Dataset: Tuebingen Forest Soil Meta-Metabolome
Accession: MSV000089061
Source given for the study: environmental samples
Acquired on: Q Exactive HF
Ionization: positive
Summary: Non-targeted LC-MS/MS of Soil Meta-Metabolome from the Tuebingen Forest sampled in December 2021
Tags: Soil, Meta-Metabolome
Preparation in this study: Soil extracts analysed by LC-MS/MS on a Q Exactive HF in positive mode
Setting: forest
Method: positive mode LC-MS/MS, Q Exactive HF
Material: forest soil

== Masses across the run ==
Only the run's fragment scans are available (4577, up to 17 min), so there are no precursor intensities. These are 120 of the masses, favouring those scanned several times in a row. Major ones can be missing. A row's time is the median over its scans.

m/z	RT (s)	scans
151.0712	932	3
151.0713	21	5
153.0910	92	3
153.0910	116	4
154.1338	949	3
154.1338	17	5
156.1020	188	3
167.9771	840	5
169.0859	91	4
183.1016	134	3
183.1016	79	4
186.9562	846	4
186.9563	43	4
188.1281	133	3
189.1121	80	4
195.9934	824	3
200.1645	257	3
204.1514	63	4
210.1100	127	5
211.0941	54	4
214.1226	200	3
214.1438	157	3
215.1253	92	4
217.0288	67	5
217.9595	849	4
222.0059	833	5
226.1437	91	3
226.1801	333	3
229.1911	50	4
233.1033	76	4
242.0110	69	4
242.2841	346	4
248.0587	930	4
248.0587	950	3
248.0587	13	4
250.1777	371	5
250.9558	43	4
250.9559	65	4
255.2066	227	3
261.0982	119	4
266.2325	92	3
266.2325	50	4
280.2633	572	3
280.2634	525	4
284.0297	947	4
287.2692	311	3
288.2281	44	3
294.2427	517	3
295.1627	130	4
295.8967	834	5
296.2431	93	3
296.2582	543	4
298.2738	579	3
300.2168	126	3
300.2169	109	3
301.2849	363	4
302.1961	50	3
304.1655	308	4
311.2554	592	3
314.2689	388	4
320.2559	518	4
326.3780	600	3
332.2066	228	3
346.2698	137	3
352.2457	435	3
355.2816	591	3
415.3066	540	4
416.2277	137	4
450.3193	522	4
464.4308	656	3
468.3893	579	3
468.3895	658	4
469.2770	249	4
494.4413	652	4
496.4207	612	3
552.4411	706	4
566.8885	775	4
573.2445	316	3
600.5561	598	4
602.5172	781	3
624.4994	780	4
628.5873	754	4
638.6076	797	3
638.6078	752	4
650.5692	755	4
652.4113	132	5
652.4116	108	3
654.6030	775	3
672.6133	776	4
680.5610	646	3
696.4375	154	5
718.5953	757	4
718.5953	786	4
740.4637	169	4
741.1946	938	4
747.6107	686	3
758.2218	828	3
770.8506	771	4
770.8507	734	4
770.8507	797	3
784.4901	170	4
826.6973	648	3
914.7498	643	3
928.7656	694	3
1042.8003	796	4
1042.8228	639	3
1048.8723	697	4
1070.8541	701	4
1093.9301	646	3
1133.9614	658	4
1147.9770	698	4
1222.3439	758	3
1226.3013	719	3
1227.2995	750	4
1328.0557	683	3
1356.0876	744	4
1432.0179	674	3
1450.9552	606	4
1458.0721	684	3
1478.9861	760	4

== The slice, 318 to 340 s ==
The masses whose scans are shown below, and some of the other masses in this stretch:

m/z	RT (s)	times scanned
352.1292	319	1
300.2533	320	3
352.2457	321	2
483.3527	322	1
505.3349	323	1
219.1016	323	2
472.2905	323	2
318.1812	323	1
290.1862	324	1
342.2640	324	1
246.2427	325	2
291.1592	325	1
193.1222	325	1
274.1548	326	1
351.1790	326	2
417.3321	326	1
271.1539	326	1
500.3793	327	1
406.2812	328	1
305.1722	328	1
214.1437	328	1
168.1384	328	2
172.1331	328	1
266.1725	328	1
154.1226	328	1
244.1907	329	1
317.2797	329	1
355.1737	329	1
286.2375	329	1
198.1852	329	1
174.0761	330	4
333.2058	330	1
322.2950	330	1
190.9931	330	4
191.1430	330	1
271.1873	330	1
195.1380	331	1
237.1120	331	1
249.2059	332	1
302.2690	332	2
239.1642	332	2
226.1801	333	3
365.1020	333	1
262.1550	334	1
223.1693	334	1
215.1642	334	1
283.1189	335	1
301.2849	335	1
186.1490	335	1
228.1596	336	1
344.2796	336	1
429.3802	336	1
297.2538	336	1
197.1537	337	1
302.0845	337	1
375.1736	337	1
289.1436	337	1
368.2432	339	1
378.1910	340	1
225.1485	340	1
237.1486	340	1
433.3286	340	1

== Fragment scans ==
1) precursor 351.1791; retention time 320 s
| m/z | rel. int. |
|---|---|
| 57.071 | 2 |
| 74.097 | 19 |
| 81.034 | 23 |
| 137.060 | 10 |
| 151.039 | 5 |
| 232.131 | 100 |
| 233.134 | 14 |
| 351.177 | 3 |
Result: Low-mass fragments fit 81.034 C5H5O+, 74.097 C4H12N+.

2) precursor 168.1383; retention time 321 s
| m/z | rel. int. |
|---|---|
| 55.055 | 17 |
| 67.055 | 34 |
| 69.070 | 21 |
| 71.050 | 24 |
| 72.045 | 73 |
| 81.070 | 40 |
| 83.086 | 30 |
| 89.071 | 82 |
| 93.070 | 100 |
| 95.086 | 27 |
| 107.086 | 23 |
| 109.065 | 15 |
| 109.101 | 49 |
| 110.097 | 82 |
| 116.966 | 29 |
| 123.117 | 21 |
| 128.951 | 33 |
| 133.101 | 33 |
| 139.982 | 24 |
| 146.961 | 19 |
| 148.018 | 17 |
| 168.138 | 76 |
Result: Composition C10H18NO+; not identified further.
Annotated peaks: 168.138: precursor; 133.101: C10H13+ (loss of H2O + NH3); 123.117: C9H15+ (loss of CH3NO); 110.097: C7H12N+ (loss of C3H6O); 109.101: C8H13+ (loss of C2H5NO); 109.065: C7H9O+ (loss of C3H9N); 107.086: C8H11+ (loss of C2H7NO); 95.086: C7H11+ (loss of C3H7NO); 93.070: C7H9+ (loss of C3H9NO); 83.086: C6H11+ (loss of C4H7NO); 81.070: C6H9+ (loss of C4H9NO); 72.045: C3H6NO+ (loss of C7H12); 71.050: C4H7O+ (loss of C6H11N); 69.070: C5H9+ (loss of C5H9NO); 67.055: C5H7+ (loss of C5H11NO); 55.055: C4H7+ (loss of C6H11NO)

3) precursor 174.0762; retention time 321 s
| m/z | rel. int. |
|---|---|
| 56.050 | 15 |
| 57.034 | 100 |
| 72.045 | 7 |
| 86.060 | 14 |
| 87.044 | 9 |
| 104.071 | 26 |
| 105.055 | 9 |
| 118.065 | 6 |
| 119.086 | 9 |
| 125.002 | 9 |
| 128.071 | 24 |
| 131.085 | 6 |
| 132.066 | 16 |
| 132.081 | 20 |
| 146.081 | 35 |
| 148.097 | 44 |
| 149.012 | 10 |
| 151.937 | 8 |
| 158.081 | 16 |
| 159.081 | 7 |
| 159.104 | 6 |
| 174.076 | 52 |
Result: Composition C7H12NO4+; not identified further.
Annotated peaks: 174.076: precursor; 146.081: C6H12NO3+ (loss of CO); 132.066: C5H10NO3+ (loss of C2H2O); 128.071: C6H10NO2+ (loss of CH2O2); 105.055: C4H9O3+ (loss of C3H3NO); 104.071: C4H10NO2+ (loss of C3H2O2); 87.044: C4H7O2+ (loss of C3H5NO2); 86.060: C4H8NO+ (loss of C3H4O3); 72.045: C3H6NO+ (loss of C4H6O3); 57.034: C3H5O+ (loss of C4H7NO3); 56.050: C3H6N+ (loss of C4H6O4)

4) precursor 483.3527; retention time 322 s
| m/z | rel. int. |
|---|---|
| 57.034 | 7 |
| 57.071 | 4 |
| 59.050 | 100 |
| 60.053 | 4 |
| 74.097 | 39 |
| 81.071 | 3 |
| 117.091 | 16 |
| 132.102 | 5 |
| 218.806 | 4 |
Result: [M+H]+ of C24H50O9; probably PPG (8), CC(O)COC(C)COC(C)COC(C)COC(C)COC(C)COC(C)COC(C)CO or a near isomer. Likely class: Organooxygen compounds.
Annotated peaks: 117.091: C6H13O2+; 59.050: C3H7O+; 57.034: C3H5O+
Ranked candidates for C24H50O9 [M+H]+: PPG (8), CC(O)COC(C)COC(C)COC(C)COC(C)COC(C)COC(C)COC(C)CO (0.42); CC(O)COC(C)COC(C)COC(C)COCC(C)OCC(C)OCC(C)OCC(C)O (0.06); something else (0.52)

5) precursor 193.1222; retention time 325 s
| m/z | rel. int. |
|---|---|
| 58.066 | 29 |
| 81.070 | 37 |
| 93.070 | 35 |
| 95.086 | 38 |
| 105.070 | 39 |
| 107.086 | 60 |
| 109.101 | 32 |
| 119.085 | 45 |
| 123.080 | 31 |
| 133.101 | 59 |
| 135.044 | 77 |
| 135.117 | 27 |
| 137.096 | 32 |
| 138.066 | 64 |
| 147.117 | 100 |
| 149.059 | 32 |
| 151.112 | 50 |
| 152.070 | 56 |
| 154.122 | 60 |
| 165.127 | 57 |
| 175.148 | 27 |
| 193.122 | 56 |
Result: Composition C12H17O2+; not identified further.
Annotated peaks: 193.122: precursor; 165.127: C11H17O+ (loss of CO); 151.112: C10H15O+ (loss of C2H2O); 149.059: C9H9O2+ (loss of C3H8); 147.117: C11H15+ (loss of CH2O2); 137.096: C9H13O+ (loss of C3H4O); 135.117: C10H15+ (loss of C2H2O2); 135.044: C8H7O2+ (loss of C4H10); 133.101: C10H13+ (loss of C2H4O2); 123.080: C8H11O+ (loss of C4H6O); 119.085: C9H11+ (loss of C3H6O2); 109.101: C8H13+ (loss of C4H4O2); 107.086: C8H11+ (loss of C4H6O2); 105.070: C8H9+ (loss of C4H8O2); 95.086: C7H11+ (loss of C5H6O2); 93.070: C7H9+ (loss of C5H8O2); 81.070: C6H9+ (loss of C6H8O2)

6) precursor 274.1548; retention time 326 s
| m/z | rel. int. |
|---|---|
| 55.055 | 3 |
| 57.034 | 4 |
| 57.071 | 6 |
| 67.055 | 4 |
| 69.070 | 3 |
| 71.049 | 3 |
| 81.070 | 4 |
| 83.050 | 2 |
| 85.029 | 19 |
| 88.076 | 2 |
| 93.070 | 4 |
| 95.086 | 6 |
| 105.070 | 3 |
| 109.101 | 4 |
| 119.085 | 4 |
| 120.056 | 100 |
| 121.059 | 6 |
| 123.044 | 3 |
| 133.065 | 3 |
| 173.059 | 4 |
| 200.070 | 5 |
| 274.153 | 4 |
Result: Tentative composition C15H20N3O2+. This ion alone may not settle the call.
Annotated peaks: 274.153: precursor; 120.056: C6H6N3+ (loss of C9H14O2); 109.101: C8H13+ (loss of C7H7N3O2); 95.086: C7H11+ (loss of C8H9N3O2); 85.029: C4H5O2+ (loss of C11H15N3); 81.070: C6H9+ (loss of C9H11N3O2); 57.071: C4H9+; 57.034: C3H5O+

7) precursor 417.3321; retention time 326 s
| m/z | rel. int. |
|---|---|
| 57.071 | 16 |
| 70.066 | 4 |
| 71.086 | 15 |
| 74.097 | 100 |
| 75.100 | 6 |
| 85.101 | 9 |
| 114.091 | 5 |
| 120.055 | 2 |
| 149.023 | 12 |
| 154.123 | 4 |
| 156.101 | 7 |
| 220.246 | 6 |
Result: Tentative composition C22H45N2O5+. This ion alone may not settle the call.
Annotated peaks: 149.023: C8H5O3+; 114.091: C6H12NO+; 85.101: C6H13+; 74.097: C4H12N+; 71.086: C5H11+; 57.071: C4H9+

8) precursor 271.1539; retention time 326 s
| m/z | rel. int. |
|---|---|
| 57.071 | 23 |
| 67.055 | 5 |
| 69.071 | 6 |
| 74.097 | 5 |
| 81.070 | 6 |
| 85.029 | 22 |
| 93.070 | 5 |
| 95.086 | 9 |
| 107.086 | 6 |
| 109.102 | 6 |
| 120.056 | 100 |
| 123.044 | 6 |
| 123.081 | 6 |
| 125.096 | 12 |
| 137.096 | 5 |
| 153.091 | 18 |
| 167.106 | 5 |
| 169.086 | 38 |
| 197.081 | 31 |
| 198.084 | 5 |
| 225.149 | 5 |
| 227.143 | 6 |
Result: C14H23O5+; most likely C14H22O5 as [M+H]+. No structure assigned.
Annotated peaks: 225.149: C13H21O3+ (loss of CH2O2); 197.081: C10H13O4+ (loss of C4H10O); 169.086: C9H13O3+ (loss of C5H10O2); 167.106: C10H15O2+ (loss of C4H8O3); 153.091: C9H13O2+ (loss of C5H10O3); 137.096: C9H13O+ (loss of C5H10O4); 125.096: C8H13O+ (loss of C6H10O4); 123.081: C8H11O+ (loss of C6H12O4); 123.044: C7H7O2+ (loss of C7H16O3); 109.102: C8H13+ (loss of C6H10O5); 107.086: C8H11+ (loss of C6H12O5); 95.086: C7H11+ (loss of C7H12O5); 93.070: C7H9+ (loss of C7H14O5); 85.029: C4H5O2+ (loss of C10H18O3); 81.070: C6H9+ (loss of C8H14O5); 69.071: C5H9+; 67.055: C5H7+; 57.071: C4H9+
Ranked candidates for C14H22O5 [M+H]+: diethyl 5-oxocyclooctane-1,1-dicarboxylate, CCOC(=O)C1(C(=O)OCC)CCCC(=O)CCC1 (0.15); CCOC(=O)C1(C)C2CCC(O2)C1(C)C(=O)OCC (0.05); CC(C)(C)C(=O)OC1CC2(C)OC3(C)C1OC3C2O (0.03); something else (0.77)

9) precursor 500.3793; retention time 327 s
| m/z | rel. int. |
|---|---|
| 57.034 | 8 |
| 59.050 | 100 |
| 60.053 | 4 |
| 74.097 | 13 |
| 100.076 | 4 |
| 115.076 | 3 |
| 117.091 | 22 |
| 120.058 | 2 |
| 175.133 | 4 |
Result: Elutes with scan 4, and the two masses fit one molecule, C24H50O9, as [M+H]+ there and [M+NH4]+ here. [M+NH4]+ of C24H50O9, probably PPG (8), CC(O)COC(C)COC(C)COC(C)COC(C)COC(C)COC(C)COC(C)CO. Likely class: Organooxygen compounds.
Annotated peaks: 175.133: C9H19O3+; 117.091: C6H13O2+; 59.050: C3H7O+; 57.034: C3H5O+
Ranked candidates for C24H50O9 [M+NH4]+: PPG (8), CC(O)COC(C)COC(C)COC(C)COC(C)COC(C)COC(C)COC(C)CO (0.71); CC(O)COC(C)COC(C)COC(C)COCC(C)OCC(C)OCC(C)OCC(C)O (0.06); something else (0.23)

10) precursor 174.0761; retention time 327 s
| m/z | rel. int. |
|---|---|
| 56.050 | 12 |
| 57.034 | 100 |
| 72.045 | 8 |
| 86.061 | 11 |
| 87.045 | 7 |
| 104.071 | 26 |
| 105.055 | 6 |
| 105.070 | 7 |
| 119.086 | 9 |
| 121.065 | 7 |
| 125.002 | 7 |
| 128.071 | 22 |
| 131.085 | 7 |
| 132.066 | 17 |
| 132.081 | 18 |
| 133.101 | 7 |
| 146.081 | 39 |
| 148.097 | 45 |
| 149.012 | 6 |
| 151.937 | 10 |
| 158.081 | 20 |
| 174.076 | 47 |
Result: Composition C7H12NO4+; not identified further.
Annotated peaks: 174.076: precursor; 146.081: C6H12NO3+ (loss of CO); 132.066: C5H10NO3+ (loss of C2H2O); 128.071: C6H10NO2+ (loss of CH2O2); 105.055: C4H9O3+ (loss of C3H3NO); 104.071: C4H10NO2+ (loss of C3H2O2); 87.045: C4H7O2+ (loss of C3H5NO2); 86.061: C4H8NO+ (loss of C3H4O3); 72.045: C3H6NO+ (loss of C4H6O3); 57.034: C3H5O+ (loss of C4H7NO3); 56.050: C3H6N+ (loss of C4H6O4)

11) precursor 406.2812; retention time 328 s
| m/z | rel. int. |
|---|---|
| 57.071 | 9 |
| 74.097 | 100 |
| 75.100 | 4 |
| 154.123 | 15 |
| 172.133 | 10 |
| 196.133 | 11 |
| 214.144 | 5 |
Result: Low-mass fragments fit 172.133 C9H18NO2+, 74.097 C4H12N+.

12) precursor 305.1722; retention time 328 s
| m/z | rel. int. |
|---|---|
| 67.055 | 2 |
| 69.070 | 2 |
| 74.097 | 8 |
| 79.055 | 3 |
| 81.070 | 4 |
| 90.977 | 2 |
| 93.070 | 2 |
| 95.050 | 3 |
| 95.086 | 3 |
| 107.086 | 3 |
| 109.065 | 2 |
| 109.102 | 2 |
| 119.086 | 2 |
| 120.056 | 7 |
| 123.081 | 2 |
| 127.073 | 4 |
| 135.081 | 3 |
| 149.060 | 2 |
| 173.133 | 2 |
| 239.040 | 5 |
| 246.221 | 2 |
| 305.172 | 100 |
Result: Low-mass fragments fit 135.081 C9H11O+, 123.081 C8H11O+, 120.056 C6H6N3+, 119.086 C9H11+, 109.102 C8H13+, 109.065 C7H9O+, 107.086 C8H11+, 95.086 C7H11+, 95.050 C6H7O+, 93.070 C7H9+, 81.070 C6H9+, 79.055 C6H7+, 74.097 C4H12N+, 69.070 C5H9+.

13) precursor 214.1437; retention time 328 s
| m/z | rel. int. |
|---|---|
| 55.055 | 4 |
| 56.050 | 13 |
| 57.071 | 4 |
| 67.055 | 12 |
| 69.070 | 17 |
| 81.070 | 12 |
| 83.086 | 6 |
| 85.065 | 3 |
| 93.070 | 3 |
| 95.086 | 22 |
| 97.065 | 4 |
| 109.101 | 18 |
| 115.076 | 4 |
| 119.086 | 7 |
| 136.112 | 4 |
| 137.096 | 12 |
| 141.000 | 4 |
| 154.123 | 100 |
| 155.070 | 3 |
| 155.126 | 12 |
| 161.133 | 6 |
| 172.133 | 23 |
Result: Composition C11H20NO3+; not identified further.
Annotated peaks: 172.133: C9H18NO2+ (loss of C2H2O); 154.123: C9H16NO+ (loss of C2H4O2); 137.096: C9H13O+ (loss of C2H7NO2); 136.112: C9H14N+ (loss of C2H6O3); 119.086: C9H11+; 109.101: C8H13+ (loss of C3H7NO3); 95.086: C7H11+ (loss of C4H9NO3); 83.086: C6H11+ (loss of C5H9NO3); 81.070: C6H9+ (loss of C5H11NO3); 69.070: C5H9+ (loss of C6H11NO3); 67.055: C5H7+ (loss of C6H13NO3); 56.050: C3H6N+ (loss of C8H14O3); 55.055: C4H7+ (loss of C7H13NO3)

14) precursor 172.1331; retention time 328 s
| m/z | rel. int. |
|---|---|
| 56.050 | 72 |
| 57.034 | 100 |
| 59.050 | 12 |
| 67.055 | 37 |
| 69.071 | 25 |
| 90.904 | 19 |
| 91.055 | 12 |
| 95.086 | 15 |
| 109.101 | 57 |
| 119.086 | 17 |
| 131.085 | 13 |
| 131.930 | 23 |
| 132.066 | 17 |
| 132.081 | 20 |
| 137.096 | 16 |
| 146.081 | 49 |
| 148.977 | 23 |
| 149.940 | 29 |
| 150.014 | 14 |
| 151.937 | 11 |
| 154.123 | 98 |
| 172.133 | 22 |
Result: C9H18NO2+; most likely C9H17NO2 as [M+H]+. No structure assigned.
Annotated peaks: 172.133: precursor; 154.123: C9H16NO+ (loss of H2O); 137.096: C9H13O+ (loss of H2O + NH3); 119.086: C9H11+ (loss of 2 H2O + NH3); 109.101: C8H13+ (loss of CH5NO2); 95.086: C7H11+ (loss of C2H7NO2); 91.055: C7H7+; 69.071: C5H9+ (loss of C4H9NO2); 67.055: C5H7+ (loss of C4H11NO2); 59.050: C3H7O+ (loss of C6H11NO); 57.034: C3H5O+ (loss of C6H13NO); 56.050: C3H6N+ (loss of C6H12O2)

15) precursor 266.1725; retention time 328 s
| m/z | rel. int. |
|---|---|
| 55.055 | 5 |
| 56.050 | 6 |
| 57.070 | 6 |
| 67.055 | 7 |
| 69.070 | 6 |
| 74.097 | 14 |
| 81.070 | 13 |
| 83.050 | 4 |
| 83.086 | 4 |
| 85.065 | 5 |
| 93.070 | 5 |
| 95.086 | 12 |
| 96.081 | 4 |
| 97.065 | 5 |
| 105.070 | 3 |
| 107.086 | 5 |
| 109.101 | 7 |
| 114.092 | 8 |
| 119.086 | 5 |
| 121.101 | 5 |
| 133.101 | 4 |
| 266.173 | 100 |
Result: Composition C13H25NNaO3+; not identified further. This ion alone may not settle the call.
Annotated peaks: 266.173: precursor; 133.101: C10H13+; 121.101: C9H13+; 119.086: C9H11+; 114.092: C6H12NO+ (loss of C7H13NaO2); 109.101: C8H13+ (loss of C5H12NNaO3); 107.086: C8H11+; 105.070: C8H9+; 97.065: C6H9O+ (loss of C7H16NNaO2); 96.081: C6H10N+ (loss of C7H15NaO3); 95.086: C7H11+ (loss of C6H14NNaO3); 93.070: C7H9+; 85.065: C5H9O+ (loss of C8H16NNaO2); 83.086: C6H11+ (loss of C7H14NNaO3); 83.050: C5H7O+ (loss of C8H18NNaO2); 81.070: C6H9+ (loss of C7H16NNaO3); 74.097: C4H12N+ (loss of C9H13NaO3); 69.070: C5H9+ (loss of C8H16NNaO3); 67.055: C5H7+ (loss of C8H18NNaO3); 57.070: C4H9+; 56.050: C3H6N+; 55.055: C4H7+

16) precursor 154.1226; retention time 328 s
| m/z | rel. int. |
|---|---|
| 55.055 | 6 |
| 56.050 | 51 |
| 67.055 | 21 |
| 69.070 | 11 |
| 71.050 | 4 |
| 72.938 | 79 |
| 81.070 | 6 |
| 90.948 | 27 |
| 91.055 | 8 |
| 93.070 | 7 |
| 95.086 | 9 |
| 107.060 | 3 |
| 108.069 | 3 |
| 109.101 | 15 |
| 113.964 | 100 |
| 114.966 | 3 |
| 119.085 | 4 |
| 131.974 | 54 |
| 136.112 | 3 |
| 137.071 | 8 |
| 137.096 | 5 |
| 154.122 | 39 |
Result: Composition C9H16NO+; not identified further. Some main peaks are unassigned, so the spectrum may be mixed.

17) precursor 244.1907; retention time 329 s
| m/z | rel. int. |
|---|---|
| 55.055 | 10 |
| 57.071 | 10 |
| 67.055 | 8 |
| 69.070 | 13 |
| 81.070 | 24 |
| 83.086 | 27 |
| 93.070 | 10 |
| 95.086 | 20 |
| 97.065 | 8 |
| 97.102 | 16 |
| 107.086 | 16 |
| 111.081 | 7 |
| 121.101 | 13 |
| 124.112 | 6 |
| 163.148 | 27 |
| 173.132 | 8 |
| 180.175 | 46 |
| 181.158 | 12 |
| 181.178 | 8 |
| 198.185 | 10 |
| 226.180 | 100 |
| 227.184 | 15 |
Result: C13H26NO3+; most likely C13H25NO3 as [M+H]+. No structure assigned. Likely class: Fatty Acyls.
Annotated peaks: 226.180: C13H24NO2+ (loss of H2O); 198.185: C12H24NO+ (loss of CH2O2); 181.158: C12H21O+ (loss of CH5NO2); 180.175: C12H22N+ (loss of CH2O2 + H2O); 173.132: C13H17+; 163.148: C12H19+; 124.112: C8H14N+ (loss of C5H12O3); 121.101: C9H13+; 111.081: C7H11O+ (loss of C6H15NO2); 107.086: C8H11+; 97.102: C7H13+ (loss of C6H13NO3); 97.065: C6H9O+ (loss of C7H17NO2); 95.086: C7H11+ (loss of C6H15NO3); 93.070: C7H9+; 83.086: C6H11+ (loss of C7H15NO3); 81.070: C6H9+ (loss of C7H17NO3); 69.070: C5H9+ (loss of C8H17NO3); 67.055: C5H7+ (loss of C8H19NO3); 57.071: C4H9+ (loss of C9H17NO3); 55.055: C4H7+ (loss of C9H19NO3)
Ranked candidates for C13H25NO3 [M+H]+: 13-amino-13-oxotridecanoic acid, NC(=O)CCCCCCCCCCCC(=O)O (in silico) (0.21); something else (0.79)

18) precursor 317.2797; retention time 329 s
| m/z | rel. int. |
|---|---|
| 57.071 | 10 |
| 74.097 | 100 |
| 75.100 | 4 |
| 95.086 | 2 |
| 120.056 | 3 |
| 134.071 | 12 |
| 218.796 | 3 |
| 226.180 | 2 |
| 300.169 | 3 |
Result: Tentative composition C17H37N2O3+.
Annotated peaks: 74.097: C4H12N+; 57.071: C4H9+

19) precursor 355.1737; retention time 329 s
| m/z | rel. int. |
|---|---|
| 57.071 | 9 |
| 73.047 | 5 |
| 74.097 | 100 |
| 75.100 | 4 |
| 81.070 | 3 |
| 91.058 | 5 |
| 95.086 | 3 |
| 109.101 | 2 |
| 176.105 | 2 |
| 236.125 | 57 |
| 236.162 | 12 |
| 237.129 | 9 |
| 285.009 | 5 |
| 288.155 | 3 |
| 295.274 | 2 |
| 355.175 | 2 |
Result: Low-mass fragments fit 74.097 C4H12N+, 57.071 C4H9+.

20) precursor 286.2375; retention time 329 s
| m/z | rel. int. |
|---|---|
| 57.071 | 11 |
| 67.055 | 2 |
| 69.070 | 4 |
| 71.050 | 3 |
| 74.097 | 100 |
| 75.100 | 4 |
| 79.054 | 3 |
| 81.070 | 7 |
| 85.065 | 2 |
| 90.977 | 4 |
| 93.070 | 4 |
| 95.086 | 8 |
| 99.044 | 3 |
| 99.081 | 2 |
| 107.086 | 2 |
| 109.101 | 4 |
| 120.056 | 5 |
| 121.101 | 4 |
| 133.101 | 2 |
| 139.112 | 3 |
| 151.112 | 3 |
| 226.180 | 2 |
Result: Composition C16H32NO3+; not identified further.
Annotated peaks: 121.101: C9H13+; 109.101: C8H13+ (loss of C8H19NO3); 95.086: C7H11+ (loss of C9H21NO3); 93.070: C7H9+; 81.070: C6H9+; 69.070: C5H9+; 57.071: C4H9+

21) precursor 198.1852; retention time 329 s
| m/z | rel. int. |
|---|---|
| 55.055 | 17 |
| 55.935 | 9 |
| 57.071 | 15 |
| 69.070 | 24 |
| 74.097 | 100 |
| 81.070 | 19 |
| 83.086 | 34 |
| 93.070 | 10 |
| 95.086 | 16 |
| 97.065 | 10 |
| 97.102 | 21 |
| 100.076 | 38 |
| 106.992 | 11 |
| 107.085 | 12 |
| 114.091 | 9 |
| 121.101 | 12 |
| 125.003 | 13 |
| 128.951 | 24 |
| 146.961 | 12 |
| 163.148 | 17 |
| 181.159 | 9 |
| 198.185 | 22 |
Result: Composition C12H24NO+; not identified further.
Annotated peaks: 198.185: precursor; 181.159: C12H21O+ (loss of NH3); 163.148: C12H19+ (loss of H2O + NH3); 121.101: C9H13+; 114.091: C6H12NO+ (loss of C6H12); 107.085: C8H11+; 100.076: C5H10NO+ (loss of C7H14); 97.102: C7H13+ (loss of C5H11NO); 97.065: C6H9O+ (loss of C6H15N); 95.086: C7H11+ (loss of C5H13NO); 93.070: C7H9+; 83.086: C6H11+ (loss of C6H13NO); 81.070: C6H9+ (loss of C6H15NO); 74.097: C4H12N+ (loss of C8H12O); 69.070: C5H9+ (loss of C7H15NO); 57.071: C4H9+ (loss of C8H15NO); 55.055: C4H7+ (loss of C8H17NO)

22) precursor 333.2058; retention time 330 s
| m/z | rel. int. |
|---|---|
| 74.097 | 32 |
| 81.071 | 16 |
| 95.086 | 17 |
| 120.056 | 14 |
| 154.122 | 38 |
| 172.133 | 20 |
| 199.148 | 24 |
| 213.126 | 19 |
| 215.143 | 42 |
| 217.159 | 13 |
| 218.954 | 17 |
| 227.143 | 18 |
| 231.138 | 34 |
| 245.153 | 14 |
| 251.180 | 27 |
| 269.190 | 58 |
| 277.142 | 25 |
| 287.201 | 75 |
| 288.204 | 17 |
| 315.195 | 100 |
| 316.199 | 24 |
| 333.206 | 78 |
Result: Composition C20H29O4+; not identified further.

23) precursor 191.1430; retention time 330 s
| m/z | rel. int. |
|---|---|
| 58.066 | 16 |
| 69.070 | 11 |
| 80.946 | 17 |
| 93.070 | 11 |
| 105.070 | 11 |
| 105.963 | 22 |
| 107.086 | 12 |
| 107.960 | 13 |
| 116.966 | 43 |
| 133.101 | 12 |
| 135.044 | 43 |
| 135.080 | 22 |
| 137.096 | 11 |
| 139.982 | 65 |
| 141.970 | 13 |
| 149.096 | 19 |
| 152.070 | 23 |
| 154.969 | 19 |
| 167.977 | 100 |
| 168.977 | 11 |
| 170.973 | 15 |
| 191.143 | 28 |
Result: Tentative composition C13H19O+. Some main peaks are unassigned, so the spectrum may be mixed.

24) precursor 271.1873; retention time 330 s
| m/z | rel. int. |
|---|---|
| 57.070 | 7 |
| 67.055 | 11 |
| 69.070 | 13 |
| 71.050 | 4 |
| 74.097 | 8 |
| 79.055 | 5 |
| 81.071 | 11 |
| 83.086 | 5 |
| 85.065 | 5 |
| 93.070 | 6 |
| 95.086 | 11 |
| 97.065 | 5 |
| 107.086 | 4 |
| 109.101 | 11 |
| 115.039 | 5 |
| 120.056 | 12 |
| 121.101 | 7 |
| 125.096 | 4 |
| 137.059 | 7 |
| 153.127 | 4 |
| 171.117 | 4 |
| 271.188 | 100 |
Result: C13H28NaO4+; most likely C13H28O4 as [M+Na]+. No structure assigned. Likely class: Organooxygen compounds. This ion alone may not settle the call.
Annotated peaks: 271.188: precursor; 153.127: C10H17O+; 125.096: C8H13O+; 121.101: C9H13+; 109.101: C8H13+; 107.086: C8H11+; 97.065: C6H9O+; 95.086: C7H11+; 93.070: C7H9+; 85.065: C5H9O+; 83.086: C6H11+; 81.071: C6H9+; 79.055: C6H7+; 71.050: C4H7O+; 69.070: C5H9+; 67.055: C5H7+; 57.070: C4H9+

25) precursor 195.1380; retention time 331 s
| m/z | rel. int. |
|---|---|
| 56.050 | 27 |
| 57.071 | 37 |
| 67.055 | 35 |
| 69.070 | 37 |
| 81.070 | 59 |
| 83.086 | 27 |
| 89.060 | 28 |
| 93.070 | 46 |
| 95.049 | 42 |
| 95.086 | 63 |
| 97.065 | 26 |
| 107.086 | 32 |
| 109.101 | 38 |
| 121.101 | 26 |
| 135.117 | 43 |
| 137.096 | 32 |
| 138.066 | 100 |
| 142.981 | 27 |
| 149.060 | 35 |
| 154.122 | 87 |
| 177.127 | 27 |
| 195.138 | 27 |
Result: Losses from the precursor: H2O to 177.127, C2H4O2 to 135.117. Low-mass fragments fit 138.066 C6H8N3O+, 121.101 C9H13+, 109.101 C8H13+, 107.086 C8H11+, 97.065 C6H9O+, 95.086 C7H11+, 95.049 C6H7O+, 93.070 C7H9+, 89.060 C4H9O2+, 83.086 C6H11+, 81.070 C6H9+, 69.070 C5H9+, 67.055 C5H7+. Possible markers: 89.060 (polyethylene glycol unit).

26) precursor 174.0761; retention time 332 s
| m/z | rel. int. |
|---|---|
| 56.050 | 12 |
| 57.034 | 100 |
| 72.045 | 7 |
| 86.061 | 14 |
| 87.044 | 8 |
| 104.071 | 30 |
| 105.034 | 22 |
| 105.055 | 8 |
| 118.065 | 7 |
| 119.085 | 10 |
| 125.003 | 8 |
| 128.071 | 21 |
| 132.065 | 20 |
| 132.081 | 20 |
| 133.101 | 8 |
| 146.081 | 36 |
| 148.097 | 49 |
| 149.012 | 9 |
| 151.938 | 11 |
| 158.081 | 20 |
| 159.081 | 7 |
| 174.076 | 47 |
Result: Composition C7H12NO4+; not identified further.
Annotated peaks: 174.076: precursor; 146.081: C6H12NO3+ (loss of CO); 132.065: C5H10NO3+ (loss of C2H2O); 128.071: C6H10NO2+ (loss of CH2O2); 105.055: C4H9O3+ (loss of C3H3NO); 104.071: C4H10NO2+ (loss of C3H2O2); 87.044: C4H7O2+ (loss of C3H5NO2); 86.061: C4H8NO+ (loss of C3H4O3); 72.045: C3H6NO+ (loss of C4H6O3); 57.034: C3H5O+ (loss of C4H7NO3); 56.050: C3H6N+ (loss of C4H6O4)

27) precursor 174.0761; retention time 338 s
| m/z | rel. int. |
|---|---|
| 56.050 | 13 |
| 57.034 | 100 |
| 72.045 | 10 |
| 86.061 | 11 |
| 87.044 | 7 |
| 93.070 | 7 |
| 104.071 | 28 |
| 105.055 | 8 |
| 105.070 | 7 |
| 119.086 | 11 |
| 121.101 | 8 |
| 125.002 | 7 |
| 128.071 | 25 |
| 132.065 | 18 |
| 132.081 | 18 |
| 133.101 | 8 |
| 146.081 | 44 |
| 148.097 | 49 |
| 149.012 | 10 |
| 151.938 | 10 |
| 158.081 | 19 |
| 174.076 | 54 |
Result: Composition C7H12NO4+; not identified further.
Annotated peaks: 174.076: precursor; 146.081: C6H12NO3+ (loss of CO); 132.065: C5H10NO3+ (loss of C2H2O); 128.071: C6H10NO2+ (loss of CH2O2); 105.055: C4H9O3+ (loss of C3H3NO); 104.071: C4H10NO2+ (loss of C3H2O2); 87.044: C4H7O2+ (loss of C3H5NO2); 86.061: C4H8NO+ (loss of C3H4O3); 72.045: C3H6NO+ (loss of C4H6O3); 57.034: C3H5O+ (loss of C4H7NO3); 56.050: C3H6N+ (loss of C4H6O4)

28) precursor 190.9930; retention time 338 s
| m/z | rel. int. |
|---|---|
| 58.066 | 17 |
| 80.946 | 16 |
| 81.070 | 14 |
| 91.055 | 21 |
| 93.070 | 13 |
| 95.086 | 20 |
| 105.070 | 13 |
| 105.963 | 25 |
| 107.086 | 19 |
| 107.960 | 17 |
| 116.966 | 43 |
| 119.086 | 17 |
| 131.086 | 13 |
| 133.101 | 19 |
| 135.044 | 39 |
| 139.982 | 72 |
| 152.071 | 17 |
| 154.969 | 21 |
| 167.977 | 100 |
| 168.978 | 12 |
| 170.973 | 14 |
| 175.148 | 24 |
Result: Reads as inorganic or metal-containing ion.

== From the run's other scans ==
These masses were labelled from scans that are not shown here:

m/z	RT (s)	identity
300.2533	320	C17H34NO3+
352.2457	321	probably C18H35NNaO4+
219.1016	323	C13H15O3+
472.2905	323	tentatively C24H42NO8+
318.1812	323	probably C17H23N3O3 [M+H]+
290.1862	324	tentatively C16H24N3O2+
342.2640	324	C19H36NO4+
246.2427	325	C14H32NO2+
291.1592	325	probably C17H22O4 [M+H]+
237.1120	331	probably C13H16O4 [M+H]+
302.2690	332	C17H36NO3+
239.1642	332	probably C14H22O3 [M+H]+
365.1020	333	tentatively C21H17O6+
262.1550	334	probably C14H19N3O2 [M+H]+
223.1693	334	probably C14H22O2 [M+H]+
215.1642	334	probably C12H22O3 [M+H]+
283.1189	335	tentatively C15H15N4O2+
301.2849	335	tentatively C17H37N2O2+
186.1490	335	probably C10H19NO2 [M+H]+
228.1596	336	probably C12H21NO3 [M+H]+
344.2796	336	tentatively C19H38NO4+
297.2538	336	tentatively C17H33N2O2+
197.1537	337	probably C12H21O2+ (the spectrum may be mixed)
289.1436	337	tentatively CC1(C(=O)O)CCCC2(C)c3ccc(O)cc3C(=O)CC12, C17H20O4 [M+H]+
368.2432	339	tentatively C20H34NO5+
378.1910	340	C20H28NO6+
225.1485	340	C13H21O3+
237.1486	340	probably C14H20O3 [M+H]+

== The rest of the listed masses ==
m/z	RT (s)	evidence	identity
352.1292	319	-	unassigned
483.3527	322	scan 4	likely PPG (8) or an isomer, C24H50O9 [M+H]+, usually a lab contaminant
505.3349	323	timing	probably [M+Na]+ of the molecule that gives 483.3527 (likely PPG (8) or an isomer), usually a lab contaminant
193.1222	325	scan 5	C12H17O2+
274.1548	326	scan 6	tentatively C15H20N3O2+
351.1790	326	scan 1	unassigned
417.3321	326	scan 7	tentatively C22H45N2O5+
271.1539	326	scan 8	probably C14H22O5 [M+H]+
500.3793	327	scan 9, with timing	probably [M+NH4]+ of the molecule that gives 483.3527 (likely PPG (8) or an isomer), usually a lab contaminant
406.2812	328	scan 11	unassigned
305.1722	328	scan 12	unassigned
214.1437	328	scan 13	C11H20NO3+
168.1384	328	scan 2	C10H18NO+
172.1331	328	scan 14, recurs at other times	probably C9H17NO2 [M+H]+ (perhaps background, or a peak's tail)
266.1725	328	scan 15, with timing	probably [M+Na]+ of the molecule that gives 244.1907 (C13H25NO3)
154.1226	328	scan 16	probably C9H16NO+ (the spectrum may be mixed)
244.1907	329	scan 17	probably C13H25NO3 [M+H]+
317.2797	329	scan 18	tentatively C17H37N2O3+
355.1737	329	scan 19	unassigned
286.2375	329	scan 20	C16H32NO3+
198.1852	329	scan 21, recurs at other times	C12H24NO+ (perhaps background, or a peak's tail)
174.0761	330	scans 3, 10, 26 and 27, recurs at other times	C7H12NO4+ (perhaps background, or a peak's tail)
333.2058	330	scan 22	probably C20H29O4+
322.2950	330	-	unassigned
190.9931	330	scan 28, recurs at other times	probably an inorganic or metal-containing ion (perhaps background, or a peak's tail)
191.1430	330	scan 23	tentatively C13H19O+ (the spectrum may be mixed)
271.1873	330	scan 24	probably C13H28O4 [M+Na]+
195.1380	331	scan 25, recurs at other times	unassigned (perhaps background, or a peak's tail)
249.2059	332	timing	probably [M+H]+ of the molecule that gives 271.1873 (C13H28O4)
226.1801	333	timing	probably [M+H-H2O]+ of the molecule that gives 244.1907 (C13H25NO3)
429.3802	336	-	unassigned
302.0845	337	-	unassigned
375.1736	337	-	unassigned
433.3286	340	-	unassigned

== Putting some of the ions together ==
- At 322 s, 3 masses probably come from one molecule, likely PPG (8) or an isomer (C24H50O9), usually a lab contaminant: 483.3527 [M+H]+, 505.3349 [M+Na]+ and 500.3793 [M+NH4]+.
- At 329 s, 3 masses probably come from one molecule, C13H25NO3: 244.1907 [M+H]+, 266.1725 [M+Na]+ and 226.1801 [M+H-H2O]+.
- At 330 s, 2 masses probably come from one molecule, C13H28O4: 271.1873 [M+Na]+ and 249.2059 [M+H]+.